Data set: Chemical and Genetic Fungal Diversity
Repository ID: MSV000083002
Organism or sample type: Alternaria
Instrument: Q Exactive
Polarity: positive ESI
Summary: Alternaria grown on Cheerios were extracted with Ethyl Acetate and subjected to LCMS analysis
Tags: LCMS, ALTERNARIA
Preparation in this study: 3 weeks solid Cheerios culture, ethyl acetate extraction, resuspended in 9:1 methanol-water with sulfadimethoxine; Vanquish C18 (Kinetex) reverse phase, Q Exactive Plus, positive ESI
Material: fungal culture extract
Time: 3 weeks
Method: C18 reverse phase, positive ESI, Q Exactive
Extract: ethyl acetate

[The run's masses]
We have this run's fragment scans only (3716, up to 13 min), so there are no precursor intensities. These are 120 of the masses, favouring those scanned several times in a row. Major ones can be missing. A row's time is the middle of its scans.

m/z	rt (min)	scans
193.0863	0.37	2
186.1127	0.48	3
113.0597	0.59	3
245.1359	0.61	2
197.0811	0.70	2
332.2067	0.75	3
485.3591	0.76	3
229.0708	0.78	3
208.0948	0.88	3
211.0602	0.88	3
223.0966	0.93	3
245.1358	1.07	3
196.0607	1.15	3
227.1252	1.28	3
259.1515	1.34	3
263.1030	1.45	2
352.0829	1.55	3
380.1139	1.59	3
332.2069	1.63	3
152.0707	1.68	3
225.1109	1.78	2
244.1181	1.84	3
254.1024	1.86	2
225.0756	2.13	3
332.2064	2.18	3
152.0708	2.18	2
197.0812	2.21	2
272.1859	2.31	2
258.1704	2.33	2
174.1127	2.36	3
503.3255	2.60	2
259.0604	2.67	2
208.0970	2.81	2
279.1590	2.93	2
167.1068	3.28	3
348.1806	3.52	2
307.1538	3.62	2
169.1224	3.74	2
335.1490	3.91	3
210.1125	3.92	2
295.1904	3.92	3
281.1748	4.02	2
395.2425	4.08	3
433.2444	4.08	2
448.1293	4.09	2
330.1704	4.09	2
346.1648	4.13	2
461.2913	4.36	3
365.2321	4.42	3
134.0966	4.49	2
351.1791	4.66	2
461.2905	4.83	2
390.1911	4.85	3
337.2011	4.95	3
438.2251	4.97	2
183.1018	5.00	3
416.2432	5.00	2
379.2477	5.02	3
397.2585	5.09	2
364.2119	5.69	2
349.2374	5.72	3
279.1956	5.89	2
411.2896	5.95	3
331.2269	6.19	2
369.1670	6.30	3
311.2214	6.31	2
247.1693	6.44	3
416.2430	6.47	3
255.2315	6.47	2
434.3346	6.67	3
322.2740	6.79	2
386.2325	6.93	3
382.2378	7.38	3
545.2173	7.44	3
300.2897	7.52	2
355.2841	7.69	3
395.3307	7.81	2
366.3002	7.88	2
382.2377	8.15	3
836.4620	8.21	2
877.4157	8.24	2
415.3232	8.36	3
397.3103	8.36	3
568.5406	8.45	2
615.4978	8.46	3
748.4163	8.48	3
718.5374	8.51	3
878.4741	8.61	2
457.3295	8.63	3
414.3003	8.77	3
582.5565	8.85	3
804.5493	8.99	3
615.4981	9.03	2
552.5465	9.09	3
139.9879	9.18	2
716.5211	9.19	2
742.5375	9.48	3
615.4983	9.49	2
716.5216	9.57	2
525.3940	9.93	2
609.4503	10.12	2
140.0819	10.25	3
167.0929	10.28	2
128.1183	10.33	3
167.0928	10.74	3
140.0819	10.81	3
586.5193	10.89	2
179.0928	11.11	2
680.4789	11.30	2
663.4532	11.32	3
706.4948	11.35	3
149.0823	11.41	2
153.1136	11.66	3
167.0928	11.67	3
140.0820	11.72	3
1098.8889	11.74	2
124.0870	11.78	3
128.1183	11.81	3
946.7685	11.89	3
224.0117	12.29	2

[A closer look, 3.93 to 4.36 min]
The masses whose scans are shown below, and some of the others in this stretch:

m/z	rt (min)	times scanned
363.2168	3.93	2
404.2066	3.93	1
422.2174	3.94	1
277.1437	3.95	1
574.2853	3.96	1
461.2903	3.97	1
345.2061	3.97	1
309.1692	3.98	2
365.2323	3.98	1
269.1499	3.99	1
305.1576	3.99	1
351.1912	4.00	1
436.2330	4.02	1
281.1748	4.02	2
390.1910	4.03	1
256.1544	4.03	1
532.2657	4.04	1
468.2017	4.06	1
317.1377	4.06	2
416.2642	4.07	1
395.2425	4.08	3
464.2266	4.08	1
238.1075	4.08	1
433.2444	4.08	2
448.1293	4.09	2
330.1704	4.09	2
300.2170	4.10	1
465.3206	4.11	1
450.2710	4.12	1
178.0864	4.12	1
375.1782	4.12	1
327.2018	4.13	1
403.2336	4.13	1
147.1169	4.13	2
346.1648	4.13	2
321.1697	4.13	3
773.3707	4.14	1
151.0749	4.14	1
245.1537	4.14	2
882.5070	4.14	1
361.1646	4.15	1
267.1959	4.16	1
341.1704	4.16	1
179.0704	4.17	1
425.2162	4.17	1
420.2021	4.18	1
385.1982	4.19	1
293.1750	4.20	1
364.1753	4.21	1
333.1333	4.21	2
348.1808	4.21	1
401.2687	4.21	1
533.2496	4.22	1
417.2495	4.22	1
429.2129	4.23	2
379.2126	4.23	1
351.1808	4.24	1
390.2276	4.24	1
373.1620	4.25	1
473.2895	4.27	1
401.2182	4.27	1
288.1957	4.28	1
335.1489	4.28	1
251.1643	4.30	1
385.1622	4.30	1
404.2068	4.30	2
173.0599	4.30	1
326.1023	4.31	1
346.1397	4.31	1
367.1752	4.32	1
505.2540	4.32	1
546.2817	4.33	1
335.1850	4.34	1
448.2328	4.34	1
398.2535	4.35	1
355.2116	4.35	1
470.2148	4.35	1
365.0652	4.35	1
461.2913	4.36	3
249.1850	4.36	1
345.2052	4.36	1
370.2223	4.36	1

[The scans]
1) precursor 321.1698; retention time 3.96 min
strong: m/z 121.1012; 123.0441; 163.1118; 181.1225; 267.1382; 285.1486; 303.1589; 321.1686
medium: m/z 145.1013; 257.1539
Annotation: Ion C18H25O5+, likely [M+H]+ of C18H24O5; structure open.
Fragment ions: 123.0441: C7H7O2+; 145.1013: C11H13+; 163.1118: C11H15O+; 181.1225: C11H17O2+; 257.1539: C17H21O2+ loss of CH2O2 + H2O; 267.1382: C18H19O2+ loss of 3 H2O; 285.1486: C18H21O3+ loss of 2 H2O; 303.1589: C18H23O4+ loss of H2O; 321.1686: precursor
Chance of each structure for C18H24O5 [M+H]+: CC12CCC3C(CCC4(O)C(O)C(=O)C=CC34O)C1CCC2=O, p=4%; Tricycloalternarene L, CC(CCC(=O)O)C1=CCC2(C)OC3=C(CC12)C(=O)CCC3O, p=3%; Tricycloalternarene a, CC(CCC(=O)O)C1=CCC2(C)OC3=C(CC12)C(=O)C(O)CC3, p=3%; something else, p=90%

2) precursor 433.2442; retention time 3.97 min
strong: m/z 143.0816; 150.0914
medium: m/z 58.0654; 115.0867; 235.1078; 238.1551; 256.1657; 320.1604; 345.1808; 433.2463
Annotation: Ion C22H33N4O5+, likely [M+H]+ of C22H32N4O5; structure open. Class: Carboxylic acids and derivatives.
Fragment ions: 58.0654: C3H8N+; 115.0867: C5H11N2O+; 143.0816: C6H11N2O2+; 150.0914: C9H12NO+; 235.1078: C12H15N2O3+; 238.1551: C12H20N3O2+; 256.1657: C12H22N3O3+; 320.1604: C16H22N3O4+; 345.1808: C19H25N2O4+ loss of C3H8N2O; 433.2463: precursor
Chance of each structure for C22H32N4O5 [M+H]+: CC(C)CC1NC(=O)C(C)N(C)C(=O)CNC(=O)C(C(O)c2ccccc2)N(C)C1=O, p=6%; CC(C)CC1NC(=O)C(C)N(C)C(=O)CNC(=O)C(Cc2ccc(O)cc2)N(C)C1=O (in silico), p=4%; something else, p=90%

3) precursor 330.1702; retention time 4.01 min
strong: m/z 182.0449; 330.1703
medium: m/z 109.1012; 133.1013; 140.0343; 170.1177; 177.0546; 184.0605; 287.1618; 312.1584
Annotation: Composition C19H24NO4+; not identified further.
Fragment ions: 109.1012: C8H13+; 140.0343: C6H6NO3+; 170.1177: C9H16NO2+; 177.0546: C10H9O3+; 182.0449: C8H8NO4+; 184.0605: C8H10NO4+; 330.1703: precursor

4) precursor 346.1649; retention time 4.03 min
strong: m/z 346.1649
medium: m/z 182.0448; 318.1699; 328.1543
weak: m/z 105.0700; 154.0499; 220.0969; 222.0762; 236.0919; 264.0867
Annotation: Composition C19H24NO5+; not identified further.
Fragment ions: 105.0700: C8H9+; 154.0499: C7H8NO3+; 182.0448: C8H8NO4+; 220.0969: C12H14NO3+; 222.0762: C11H12NO4+; 236.0919: C12H14NO4+; 264.0867: C13H14NO5+ loss of C6H10; 318.1699: C18H24NO4+ loss of CO; 328.1543: C19H22NO4+ loss of H2O; 346.1649: precursor

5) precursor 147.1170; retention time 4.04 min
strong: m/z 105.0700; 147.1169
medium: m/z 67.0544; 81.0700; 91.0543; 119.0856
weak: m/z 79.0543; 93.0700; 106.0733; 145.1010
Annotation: Composition C11H15+; not identified further. Possibly formed in the source.
Fragment ions: 67.0544: C5H7+ loss of C6H8; 79.0543: C6H7+ loss of C5H8; 81.0700: C6H9+ loss of C5H6; 91.0543: C7H7+ loss of C4H8; 93.0700: C7H9+ loss of C4H6; 105.0700: C8H9+ loss of C3H6; 119.0856: C9H11+ loss of C2H4

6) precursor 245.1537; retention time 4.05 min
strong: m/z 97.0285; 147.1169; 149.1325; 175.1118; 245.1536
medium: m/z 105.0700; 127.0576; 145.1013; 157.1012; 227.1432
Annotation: Composition C16H21O2+; not identified further.
Fragment ions: 97.0285: C5H5O2+; 105.0700: C8H9+; 145.1013: C11H13+; 149.1325: C11H17+ loss of C5H4O2; 157.1012: C12H13+ loss of C4H8O2; 175.1118: C12H15O+ loss of C4H6O; 227.1432: C16H19O+ loss of H2O; 245.1536: precursor

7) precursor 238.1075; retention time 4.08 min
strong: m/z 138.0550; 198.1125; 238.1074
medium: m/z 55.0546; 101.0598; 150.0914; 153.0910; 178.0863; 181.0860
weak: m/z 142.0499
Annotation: Composition C12H16NO4+; not identified further.
Fragment ions: 55.0546: C4H7+; 101.0598: C5H9O2+; 138.0550: C7H8NO2+; 150.0914: C9H12NO+ loss of C3H4O3; 153.0910: C9H13O2+ loss of C3H3NO2; 178.0863: C10H12NO2+ loss of C2H4O2; 181.0860: C10H13O3+ loss of C2H3NO; 238.1074: precursor

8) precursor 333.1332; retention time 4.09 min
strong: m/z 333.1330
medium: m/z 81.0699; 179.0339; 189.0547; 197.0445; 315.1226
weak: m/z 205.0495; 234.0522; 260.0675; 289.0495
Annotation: Ion C18H21O6+, likely [M+H]+ of C18H20O6; structure open.
Fragment ions: 81.0699: C6H9+; 179.0339: C9H7O4+; 189.0547: C11H9O3+; 197.0445: C9H9O5+; 205.0495: C11H9O4+; 234.0522: C12H10O5+•; 260.0675: C14H12O5+•; 315.1226: C18H19O5+ loss of H2O; 333.1330: precursor

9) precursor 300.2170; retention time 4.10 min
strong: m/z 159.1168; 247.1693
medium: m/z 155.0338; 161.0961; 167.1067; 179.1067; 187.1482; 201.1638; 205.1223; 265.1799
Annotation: Ion C16H30NO4+, likely [M+NH4]+ of C16H26O4; structure open.
Fragment ions: 155.0338: C7H7O4+; 159.1168: C12H15+; 161.0961: C11H13O+; 167.1067: C10H15O2+; 187.1482: C14H19+; 201.1638: C15H21+; 205.1223: C13H17O2+; 247.1693: C16H23O2+ loss of 2 H2O + NH3; 265.1799: C16H25O3+ loss of H2O + NH3
Chance of each structure for C16H26O4 [M+NH4]+: CC12CCC3C(C)(C)C(O)CC(O)C3(C)C1CC(=O)O2, p=11%; CC12CC(O)C3C(C)(C)C(O)CCC3(C)C1CC(=O)O2, p=6%; something else, p=83%

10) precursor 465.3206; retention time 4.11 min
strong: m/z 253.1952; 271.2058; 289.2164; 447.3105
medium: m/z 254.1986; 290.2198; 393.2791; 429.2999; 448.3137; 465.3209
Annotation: Composition C27H45O6+; not identified further. Class: Steroids and steroid derivatives.
Fragment ions: 253.1952: C19H25+; 271.2058: C19H27O+; 289.2164: C19H29O2+; 393.2791: C27H37O2+; 429.2999: C27H41O4+ loss of 2 H2O; 447.3105: C27H43O5+ loss of H2O; 465.3209: precursor

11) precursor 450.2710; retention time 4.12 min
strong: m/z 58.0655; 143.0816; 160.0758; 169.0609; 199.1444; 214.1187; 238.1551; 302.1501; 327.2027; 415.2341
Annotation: Comes out with scan 2, and the two masses fit one molecule, C22H32N4O5, as [M+H]+ there and [M+NH4]+ here. Tentatively CC(C)CC1NC(=O)C(C)N(C)C(=O)CNC(=O)C(C(O)c2ccccc2)N(C)C1=O or a related isomer (C22H32N4O5, [M+NH4]+). Class: Carboxylic acids and derivatives.
Fragment ions: 58.0655: C3H8N+; 143.0816: C6H11N2O2+; 160.0758: C10H10NO+; 169.0609: C7H9N2O3+; 199.1444: C10H19N2O2+; 214.1187: C9H16N3O3+; 238.1551: C12H20N3O2+; 302.1501: C16H20N3O3+; 327.2027: C15H27N4O4+; 415.2341: C22H31N4O4+ loss of H2O + NH3
Chance of each structure for C22H32N4O5 [M+NH4]+: CC(C)CC1NC(=O)C(C)N(C)C(=O)CNC(=O)C(C(O)c2ccccc2)N(C)C1=O, p=35%; something else, p=65%

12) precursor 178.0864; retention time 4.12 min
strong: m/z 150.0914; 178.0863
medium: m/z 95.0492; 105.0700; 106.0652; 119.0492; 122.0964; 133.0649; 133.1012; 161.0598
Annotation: Composition C10H12NO2+; not identified further. Possibly formed in the source.
Fragment ions: 95.0492: C6H7O+ loss of C4H5NO; 105.0700: C8H9+ loss of C2H3NO2; 106.0652: C7H8N+ loss of C3H4O2; 119.0492: C8H7O+ loss of C2H5NO; 122.0964: C8H12N+ loss of C2O2; 133.0649: C9H9O+ loss of CH3NO; 150.0914: C9H12NO+ loss of CO; 161.0598: C10H9O2+ loss of NH3; 178.0863: precursor

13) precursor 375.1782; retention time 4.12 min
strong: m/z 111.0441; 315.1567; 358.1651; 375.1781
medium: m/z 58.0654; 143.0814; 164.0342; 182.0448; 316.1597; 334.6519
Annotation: Ion C19H28NaO6+, likely [M+Na]+ of C19H28O6; structure open.
Fragment ions: 111.0441: C6H7O2+; 315.1567: C17H24NaO4+ loss of C2H4O2; 375.1781: precursor

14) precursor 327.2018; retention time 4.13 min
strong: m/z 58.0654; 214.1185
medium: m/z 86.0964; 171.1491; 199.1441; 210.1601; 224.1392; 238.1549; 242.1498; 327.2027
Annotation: Ion C15H27N4O4+, likely [M+H]+ of C15H26N4O4; structure open. Class: Carboxylic acids and derivatives.
Fragment ions: 58.0654: C3H8N+; 86.0964: C5H12N+; 171.1491: C9H19N2O+; 199.1441: C10H19N2O2+; 210.1601: C11H20N3O+; 214.1185: C9H16N3O3+; 224.1392: C11H18N3O2+; 238.1549: C12H20N3O2+ loss of C3H7NO2; 242.1498: C11H20N3O3+ loss of C4H7NO; 327.2027: precursor

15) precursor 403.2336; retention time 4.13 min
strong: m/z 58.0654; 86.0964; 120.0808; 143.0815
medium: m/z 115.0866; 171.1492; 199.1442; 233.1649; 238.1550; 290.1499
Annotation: Ion C21H31N4O4+, likely [M+H]+ of C21H30N4O4; structure open. Class: Carboxylic acids and derivatives.
Fragment ions: 58.0654: C3H8N+; 86.0964: C5H12N+; 115.0866: C5H11N2O+; 120.0808: C8H10N+; 143.0815: C6H11N2O2+; 171.1492: C9H19N2O+; 199.1442: C10H19N2O2+; 233.1649: C14H21N2O+; 238.1550: C12H20N3O2+; 290.1499: C15H20N3O3+

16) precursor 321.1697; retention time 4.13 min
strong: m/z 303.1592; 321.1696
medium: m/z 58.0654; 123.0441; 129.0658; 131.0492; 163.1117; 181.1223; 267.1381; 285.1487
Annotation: Composition C18H25O5+; not identified further.
Fragment ions: 123.0441: C7H7O2+; 131.0492: C9H7O+; 163.1117: C11H15O+; 181.1223: C11H17O2+; 267.1381: C18H19O2+ loss of 3 H2O; 285.1487: C18H21O3+ loss of 2 H2O; 303.1592: C18H23O4+ loss of H2O; 321.1696: precursor
Chance of each structure for C18H24O5 [M+H]+: Tricycloalternarene a, CC(CCC(=O)O)C1=CCC2(C)OC3=C(CC12)C(=O)C(O)CC3, p=10%; Tricycloalternarene L, CC(CCC(=O)O)C1=CCC2(C)OC3=C(CC12)C(=O)CCC3O, p=5%; something else, p=85%

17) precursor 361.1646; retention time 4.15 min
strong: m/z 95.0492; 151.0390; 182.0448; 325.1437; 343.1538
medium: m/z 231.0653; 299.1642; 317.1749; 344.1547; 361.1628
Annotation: Composition C20H25O6+; not identified further.
Fragment ions: 95.0492: C6H7O+; 151.0390: C8H7O3+; 231.0653: C13H11O4+; 299.1642: C19H23O3+ loss of CH2O3; 317.1749: C19H25O4+ loss of CO2; 325.1437: C20H21O4+ loss of 2 H2O; 343.1538: C20H23O5+ loss of H2O; 361.1628: precursor

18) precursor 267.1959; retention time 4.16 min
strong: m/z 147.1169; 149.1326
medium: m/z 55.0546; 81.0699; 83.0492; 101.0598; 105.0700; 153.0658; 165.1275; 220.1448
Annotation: Ion C16H27O3+, likely [M+H]+ of C16H26O3; structure open.
Fragment ions: 55.0546: C4H7+; 81.0699: C6H9+; 83.0492: C5H7O+; 101.0598: C5H9O2+; 105.0700: C8H9+; 149.1326: C11H17+; 165.1275: C11H17O+

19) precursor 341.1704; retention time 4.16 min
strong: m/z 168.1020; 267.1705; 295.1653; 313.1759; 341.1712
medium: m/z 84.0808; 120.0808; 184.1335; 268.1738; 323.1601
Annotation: Composition C16H25N2O6+; not identified further.
Fragment ions: 84.0808: C5H10N+; 120.0808: C8H10N+; 168.1020: C9H14NO2+; 184.1335: C10H18NO2+; 267.1705: C14H23N2O3+ loss of C2H2O3; 295.1653: C15H23N2O4+ loss of CH2O2; 313.1759: C15H25N2O5+ loss of CO; 323.1601: C16H23N2O5+ loss of H2O; 341.1712: precursor

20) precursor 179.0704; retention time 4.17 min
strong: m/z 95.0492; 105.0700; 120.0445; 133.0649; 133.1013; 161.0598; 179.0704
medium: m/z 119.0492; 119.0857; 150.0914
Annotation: Composition C10H11O3+; not identified further. Possibly formed in the source.
Fragment ions: 95.0492: C6H7O+ loss of C4H4O2; 105.0700: C8H9+ loss of C2H2O3; 119.0492: C8H7O+ loss of C2H4O2; 133.0649: C9H9O+ loss of CH2O2; 161.0598: C10H9O2+ loss of H2O; 179.0704: precursor

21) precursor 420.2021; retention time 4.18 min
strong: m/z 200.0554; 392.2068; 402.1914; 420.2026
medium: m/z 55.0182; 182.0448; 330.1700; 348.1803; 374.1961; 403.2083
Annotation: Ion C22H30NO7+, likely [M+H]+ of C22H29NO7; structure open.
Fragment ions: 55.0182: C3H3O+; 182.0448: C8H8NO4+; 200.0554: C8H10NO5+; 330.1700: C19H24NO4+ loss of C3H6O3; 348.1803: C19H26NO5+ loss of C3H4O2; 374.1961: C21H28NO5+ loss of CH2O2; 392.2068: C21H30NO6+ loss of CO; 402.1914: C22H28NO6+ loss of H2O; 420.2026: precursor

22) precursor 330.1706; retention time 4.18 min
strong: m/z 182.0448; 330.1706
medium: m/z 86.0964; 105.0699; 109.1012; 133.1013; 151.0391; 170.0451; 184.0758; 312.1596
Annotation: Composition C19H24NO4+; not identified further.
Fragment ions: 86.0964: C5H12N+; 105.0699: C8H9+; 109.1012: C8H13+; 151.0391: C8H7O3+; 170.0451: C7H8NO4+; 182.0448: C8H8NO4+; 184.0758: C12H10NO+; 312.1596: C19H22NO3+ loss of H2O; 330.1706: precursor

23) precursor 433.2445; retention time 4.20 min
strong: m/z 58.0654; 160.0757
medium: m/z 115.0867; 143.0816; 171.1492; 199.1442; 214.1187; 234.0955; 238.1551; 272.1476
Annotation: Comes out with scan 11, and the two masses fit one molecule, C22H32N4O5, as [M+NH4]+ there and [M+H]+ here. Tentatively CC(C)CC1NC(=O)C(C)N(C)C(=O)CNC(=O)C(C(O)c2ccccc2)N(C)C1=O or a related isomer (C22H32N4O5, [M+H]+). Class: Carboxylic acids and derivatives.
Fragment ions: 58.0654: C3H8N+; 115.0867: C5H11N2O+; 143.0816: C6H11N2O2+; 160.0757: C10H10NO+; 171.1492: C9H19N2O+; 199.1442: C10H19N2O2+; 214.1187: C9H16N3O3+; 238.1551: C12H20N3O2+; 272.1476: C11H20N4O4+•

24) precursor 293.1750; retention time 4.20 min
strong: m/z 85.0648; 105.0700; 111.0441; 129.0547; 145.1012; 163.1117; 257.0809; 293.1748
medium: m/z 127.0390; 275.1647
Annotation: Composition C17H25O4+; not identified further.
Fragment ions: 85.0648: C5H9O+; 105.0700: C8H9+; 111.0441: C6H7O2+; 127.0390: C6H7O3+; 129.0547: C6H9O3+; 145.1012: C11H13+; 163.1117: C11H15O+; 275.1647: C17H23O3+ loss of H2O; 293.1748: precursor

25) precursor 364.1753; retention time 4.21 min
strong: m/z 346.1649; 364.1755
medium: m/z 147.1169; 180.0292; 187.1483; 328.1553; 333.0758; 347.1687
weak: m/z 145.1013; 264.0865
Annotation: Ion formula probably C19H26NO6+. This ion alone may not settle the call.
Fragment ions: 145.1013: C11H13+; 180.0292: C8H6NO4+; 187.1483: C14H19+; 264.0865: C13H14NO5+; 328.1553: C19H22NO4+ loss of 2 H2O; 346.1649: C19H24NO5+ loss of H2O; 364.1755: precursor

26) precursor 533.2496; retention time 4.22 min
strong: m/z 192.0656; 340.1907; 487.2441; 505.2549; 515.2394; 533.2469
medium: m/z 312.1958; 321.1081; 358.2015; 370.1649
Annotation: Ion C27H37N2O9+, likely [M+H]+ of C27H36N2O9; structure open.
Fragment ions: 192.0656: C10H10NO3+; 312.1958: C20H26NO2+; 321.1081: C15H17N2O6+; 340.1907: C21H26NO3+; 358.2015: C21H28NO4+; 370.1649: C21H24NO5+; 487.2441: C26H35N2O7+ loss of CH2O2; 505.2549: C26H37N2O8+ loss of CO; 515.2394: C27H35N2O8+ loss of H2O; 533.2469: precursor

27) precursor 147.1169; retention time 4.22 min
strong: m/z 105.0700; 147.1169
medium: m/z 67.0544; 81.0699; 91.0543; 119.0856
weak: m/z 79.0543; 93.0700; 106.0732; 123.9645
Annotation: Composition C11H15+; not identified further.
Fragment ions: 67.0544: C5H7+ loss of C6H8; 79.0543: C6H7+ loss of C5H8; 81.0699: C6H9+ loss of C5H6; 91.0543: C7H7+ loss of C4H8; 93.0700: C7H9+ loss of C4H6; 105.0700: C8H9+ loss of C3H6; 119.0856: C9H11+ loss of C2H4

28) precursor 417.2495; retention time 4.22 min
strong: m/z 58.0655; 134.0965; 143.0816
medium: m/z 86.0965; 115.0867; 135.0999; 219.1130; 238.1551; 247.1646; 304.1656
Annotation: Ion C22H33N4O4+, likely [M+H]+ of C22H32N4O4; structure open. Class: Carboxylic acids and derivatives.
Fragment ions: 58.0655: C3H8N+; 86.0965: C5H12N+; 115.0867: C5H11N2O+; 134.0965: C9H12N+; 143.0816: C6H11N2O2+; 219.1130: C12H15N2O2+; 238.1551: C12H20N3O2+; 247.1646: C11H23N2O4+; 304.1656: C16H22N3O3+
Chance of each structure for C22H32N4O4 [M+H]+: CC(C)CC1N=C(O)C(C)N(C)C(=O)CN=C(O)C(Cc2ccccc2)N(C)C1=O, p=14%; CC(C)CC1NC(=O)C(Cc2ccccc2)N(C)C(=O)CNC(=O)C(C)N(C)C1=O (in silico), p=3%; something else, p=83%

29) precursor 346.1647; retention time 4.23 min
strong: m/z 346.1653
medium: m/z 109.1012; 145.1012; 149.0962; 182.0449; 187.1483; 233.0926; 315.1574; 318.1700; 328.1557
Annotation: Composition C19H24NO5+; not identified further.
Fragment ions: 109.1012: C8H13+; 145.1012: C11H13+; 149.0962: C10H13O+; 182.0449: C8H8NO4+; 187.1483: C14H19+; 318.1700: C18H24NO4+ loss of CO; 346.1653: precursor

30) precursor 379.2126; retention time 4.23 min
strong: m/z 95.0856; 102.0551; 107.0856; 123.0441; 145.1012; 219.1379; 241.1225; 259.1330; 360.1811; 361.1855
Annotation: Ion C21H31O6+, likely [M+H]+ of C21H30O6; structure open. A better scan would help confirm this.
Fragment ions: 95.0856: C7H11+; 107.0856: C8H11+; 123.0441: C7H7O2+; 145.1012: C11H13+; 219.1379: C14H19O2+; 259.1330: C16H19O3+

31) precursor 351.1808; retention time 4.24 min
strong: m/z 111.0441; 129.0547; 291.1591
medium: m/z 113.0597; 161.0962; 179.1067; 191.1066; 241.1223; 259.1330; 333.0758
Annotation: Ion formula probably C19H27O6+.
Fragment ions: 111.0441: C6H7O2+; 113.0597: C6H9O2+; 129.0547: C6H9O3+; 161.0962: C11H13O+; 179.1067: C11H15O2+; 191.1066: C12H15O2+; 241.1223: C16H17O2+; 259.1330: C16H19O3+ loss of C3H8O3; 291.1591: C17H23O4+ loss of C2H4O2

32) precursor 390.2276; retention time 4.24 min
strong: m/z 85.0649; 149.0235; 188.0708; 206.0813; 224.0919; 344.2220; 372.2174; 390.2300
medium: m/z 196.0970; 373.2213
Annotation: Composition C22H32NO5+; not identified further.
Fragment ions: 85.0649: C5H9O+; 149.0235: C8H5O3+; 188.0708: C11H10NO2+; 196.0970: C10H14NO3+; 206.0813: C11H12NO3+; 224.0919: C11H14NO4+; 344.2220: C21H30NO3+ loss of CH2O2; 372.2174: C22H30NO4+ loss of H2O; 390.2300: precursor

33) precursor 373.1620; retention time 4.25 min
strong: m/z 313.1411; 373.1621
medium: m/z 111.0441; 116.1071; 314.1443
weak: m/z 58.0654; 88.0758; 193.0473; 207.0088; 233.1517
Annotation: Ion C19H26NaO6+, likely [M+Na]+ of C19H26O6; structure open.
Fragment ions: 111.0441: C6H7O2+; 313.1411: C17H22NaO4+ loss of C2H4O2; 373.1621: precursor

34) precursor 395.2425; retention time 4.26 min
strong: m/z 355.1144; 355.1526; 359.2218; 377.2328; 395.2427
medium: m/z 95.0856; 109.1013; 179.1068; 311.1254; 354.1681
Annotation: Ion C22H35O6+, likely [M+H]+ of C22H34O6; structure open. Class: Prenol lipids. A better scan would help confirm this.
Fragment ions: 95.0856: C7H11+; 109.1013: C8H13+; 179.1068: C11H15O2+; 359.2218: C22H31O4+ loss of 2 H2O; 377.2328: C22H33O5+ loss of H2O; 395.2427: precursor
Chance of each structure for C22H34O6 [M+H]+: Guignardone W, COC1CC(O)C2=C(CC3C(C(C)=CCC(O)C(C)(C)O)CCC3(C)O2)C1=O, p=19%; something else, p=81%

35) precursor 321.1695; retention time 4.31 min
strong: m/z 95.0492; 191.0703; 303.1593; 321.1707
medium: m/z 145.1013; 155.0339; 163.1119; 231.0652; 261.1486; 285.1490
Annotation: Ion C18H25O5+, likely [M+H]+ of C18H24O5; structure open.
Fragment ions: 95.0492: C6H7O+; 145.1013: C11H13+; 155.0339: C7H7O4+; 163.1119: C11H15O+; 191.0703: C11H11O3+; 261.1486: C16H21O3+ loss of C2H4O2; 285.1490: C18H21O3+ loss of 2 H2O; 303.1593: C18H23O4+ loss of H2O; 321.1707: precursor

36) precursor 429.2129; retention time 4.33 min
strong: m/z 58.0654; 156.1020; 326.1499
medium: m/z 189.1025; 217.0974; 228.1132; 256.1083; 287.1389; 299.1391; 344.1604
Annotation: Ion formula probably C22H29N4O5+.
Fragment ions: 58.0654: C3H8N+; 156.1020: C8H14NO2+; 189.1025: C11H13N2O+; 217.0974: C12H13N2O2+; 228.1132: C13H14N3O+; 256.1083: C14H14N3O2+; 287.1389: C16H19N2O3+; 299.1391: C17H19N2O3+; 326.1499: C18H20N3O3+; 344.1604: C18H22N3O4+ loss of C4H7NO

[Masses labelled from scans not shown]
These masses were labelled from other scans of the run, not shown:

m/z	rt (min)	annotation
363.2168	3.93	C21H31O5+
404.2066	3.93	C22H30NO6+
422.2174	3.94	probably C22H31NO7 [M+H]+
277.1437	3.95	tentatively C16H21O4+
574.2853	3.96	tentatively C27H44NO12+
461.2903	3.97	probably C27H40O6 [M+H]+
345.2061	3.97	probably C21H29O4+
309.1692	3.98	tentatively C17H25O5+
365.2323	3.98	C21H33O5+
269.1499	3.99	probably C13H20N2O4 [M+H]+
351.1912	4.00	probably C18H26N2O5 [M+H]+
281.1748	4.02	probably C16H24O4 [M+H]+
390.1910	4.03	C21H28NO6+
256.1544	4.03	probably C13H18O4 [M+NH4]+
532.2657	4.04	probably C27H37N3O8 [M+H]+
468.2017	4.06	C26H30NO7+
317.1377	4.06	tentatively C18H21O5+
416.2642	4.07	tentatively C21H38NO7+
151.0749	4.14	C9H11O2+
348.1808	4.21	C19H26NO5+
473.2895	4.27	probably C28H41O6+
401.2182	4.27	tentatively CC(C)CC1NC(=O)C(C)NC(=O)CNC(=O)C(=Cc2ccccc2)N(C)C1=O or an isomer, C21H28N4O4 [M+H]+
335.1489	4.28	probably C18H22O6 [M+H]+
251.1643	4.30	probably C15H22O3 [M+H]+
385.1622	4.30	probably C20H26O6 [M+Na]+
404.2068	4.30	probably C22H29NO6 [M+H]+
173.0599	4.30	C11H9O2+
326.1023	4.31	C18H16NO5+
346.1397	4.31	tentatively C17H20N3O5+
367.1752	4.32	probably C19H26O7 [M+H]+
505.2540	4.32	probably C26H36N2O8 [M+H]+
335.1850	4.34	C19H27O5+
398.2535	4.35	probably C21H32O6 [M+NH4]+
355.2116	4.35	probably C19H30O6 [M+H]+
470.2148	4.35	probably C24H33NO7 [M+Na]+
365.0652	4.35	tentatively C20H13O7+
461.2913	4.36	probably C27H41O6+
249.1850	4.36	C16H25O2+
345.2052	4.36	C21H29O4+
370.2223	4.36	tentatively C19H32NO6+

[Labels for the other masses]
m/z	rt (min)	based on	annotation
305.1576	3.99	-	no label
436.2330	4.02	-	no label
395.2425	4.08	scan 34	probably C22H34O6 [M+H]+
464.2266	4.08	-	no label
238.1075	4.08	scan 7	C12H16NO4+
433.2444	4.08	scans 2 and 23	tentatively CC(C)CC1NC(=O)C(C)N(C)C(=O)CNC(=O)C(C(O)c2ccccc2)N(C)C1=O or an isomer, C22H32N4O5 [M+H]+
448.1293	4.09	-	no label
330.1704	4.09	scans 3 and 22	C19H24NO4+
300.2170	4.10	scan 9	probably C16H26O4 [M+NH4]+
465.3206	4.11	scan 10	C27H45O6+
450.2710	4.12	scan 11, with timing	probably [M+NH4]+ of the molecule that gives 433.2444 (C22H32N4O5)
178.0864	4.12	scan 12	C10H12NO2+
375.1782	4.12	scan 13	probably C19H28O6 [M+Na]+
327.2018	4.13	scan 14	probably C15H26N4O4 [M+H]+
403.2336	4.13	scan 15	probably C21H30N4O4 [M+H]+
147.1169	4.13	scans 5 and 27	C11H15+
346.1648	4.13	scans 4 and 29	C19H24NO5+
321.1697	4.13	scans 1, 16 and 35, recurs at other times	probably C18H24O5 [M+H]+ (perhaps background, or a peak's tail)
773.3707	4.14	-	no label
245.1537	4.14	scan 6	C16H21O2+
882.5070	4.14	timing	probably [2M+NH4]+ of the molecule that gives 433.2444 (C22H32N4O5)
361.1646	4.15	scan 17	C20H25O6+
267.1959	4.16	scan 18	probably C16H26O3 [M+H]+
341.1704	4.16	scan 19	C16H25N2O6+
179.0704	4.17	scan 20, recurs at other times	C10H11O3+ (perhaps background, or a peak's tail)
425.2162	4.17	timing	probably [M+Na]+ of the molecule that gives 403.2336 (C21H30N4O4)
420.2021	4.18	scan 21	probably C22H29NO7 [M+H]+
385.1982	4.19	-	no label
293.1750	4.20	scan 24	C17H25O4+
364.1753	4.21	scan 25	tentatively C19H26NO6+
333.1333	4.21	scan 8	probably C18H20O6 [M+H]+
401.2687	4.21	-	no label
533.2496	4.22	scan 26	probably C27H36N2O9 [M+H]+
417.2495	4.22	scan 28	probably C22H32N4O4 [M+H]+
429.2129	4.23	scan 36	tentatively C22H29N4O5+
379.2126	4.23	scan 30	probably C21H30O6 [M+H]+
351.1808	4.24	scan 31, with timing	probably [M+H]+ of the molecule that gives 373.1620 (C19H26O6)
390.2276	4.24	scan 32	C22H32NO5+
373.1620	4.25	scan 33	probably C19H26O6 [M+Na]+
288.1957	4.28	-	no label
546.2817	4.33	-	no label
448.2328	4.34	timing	probably [M+H]+ of the molecule that gives 470.2148 (C24H33NO7)

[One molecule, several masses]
- At 4.08 min, 3 masses probably come from one molecule, tentatively CC(C)CC1NC(=O)C(C)N(C)C(=O)CNC(=O)C(C(O)c2ccccc2)N(C)C1=O or an isomer (C22H32N4O5): 433.2444 [M+H]+, 450.2710 [M+NH4]+ and 882.5070 [2M+NH4]+.
- At 4.13 min, 2 masses probably come from one molecule, C21H30N4O4: 403.2336 [M+H]+ and 425.2162 [M+Na]+.
- At 4.25 min, 2 masses probably come from one molecule, C19H26O6: 373.1620 [M+Na]+ and 351.1808 [M+H]+.
- At 4.35 min, 2 masses probably come from one molecule, C24H33NO7: 470.2148 [M+Na]+ and 448.2328 [M+H]+.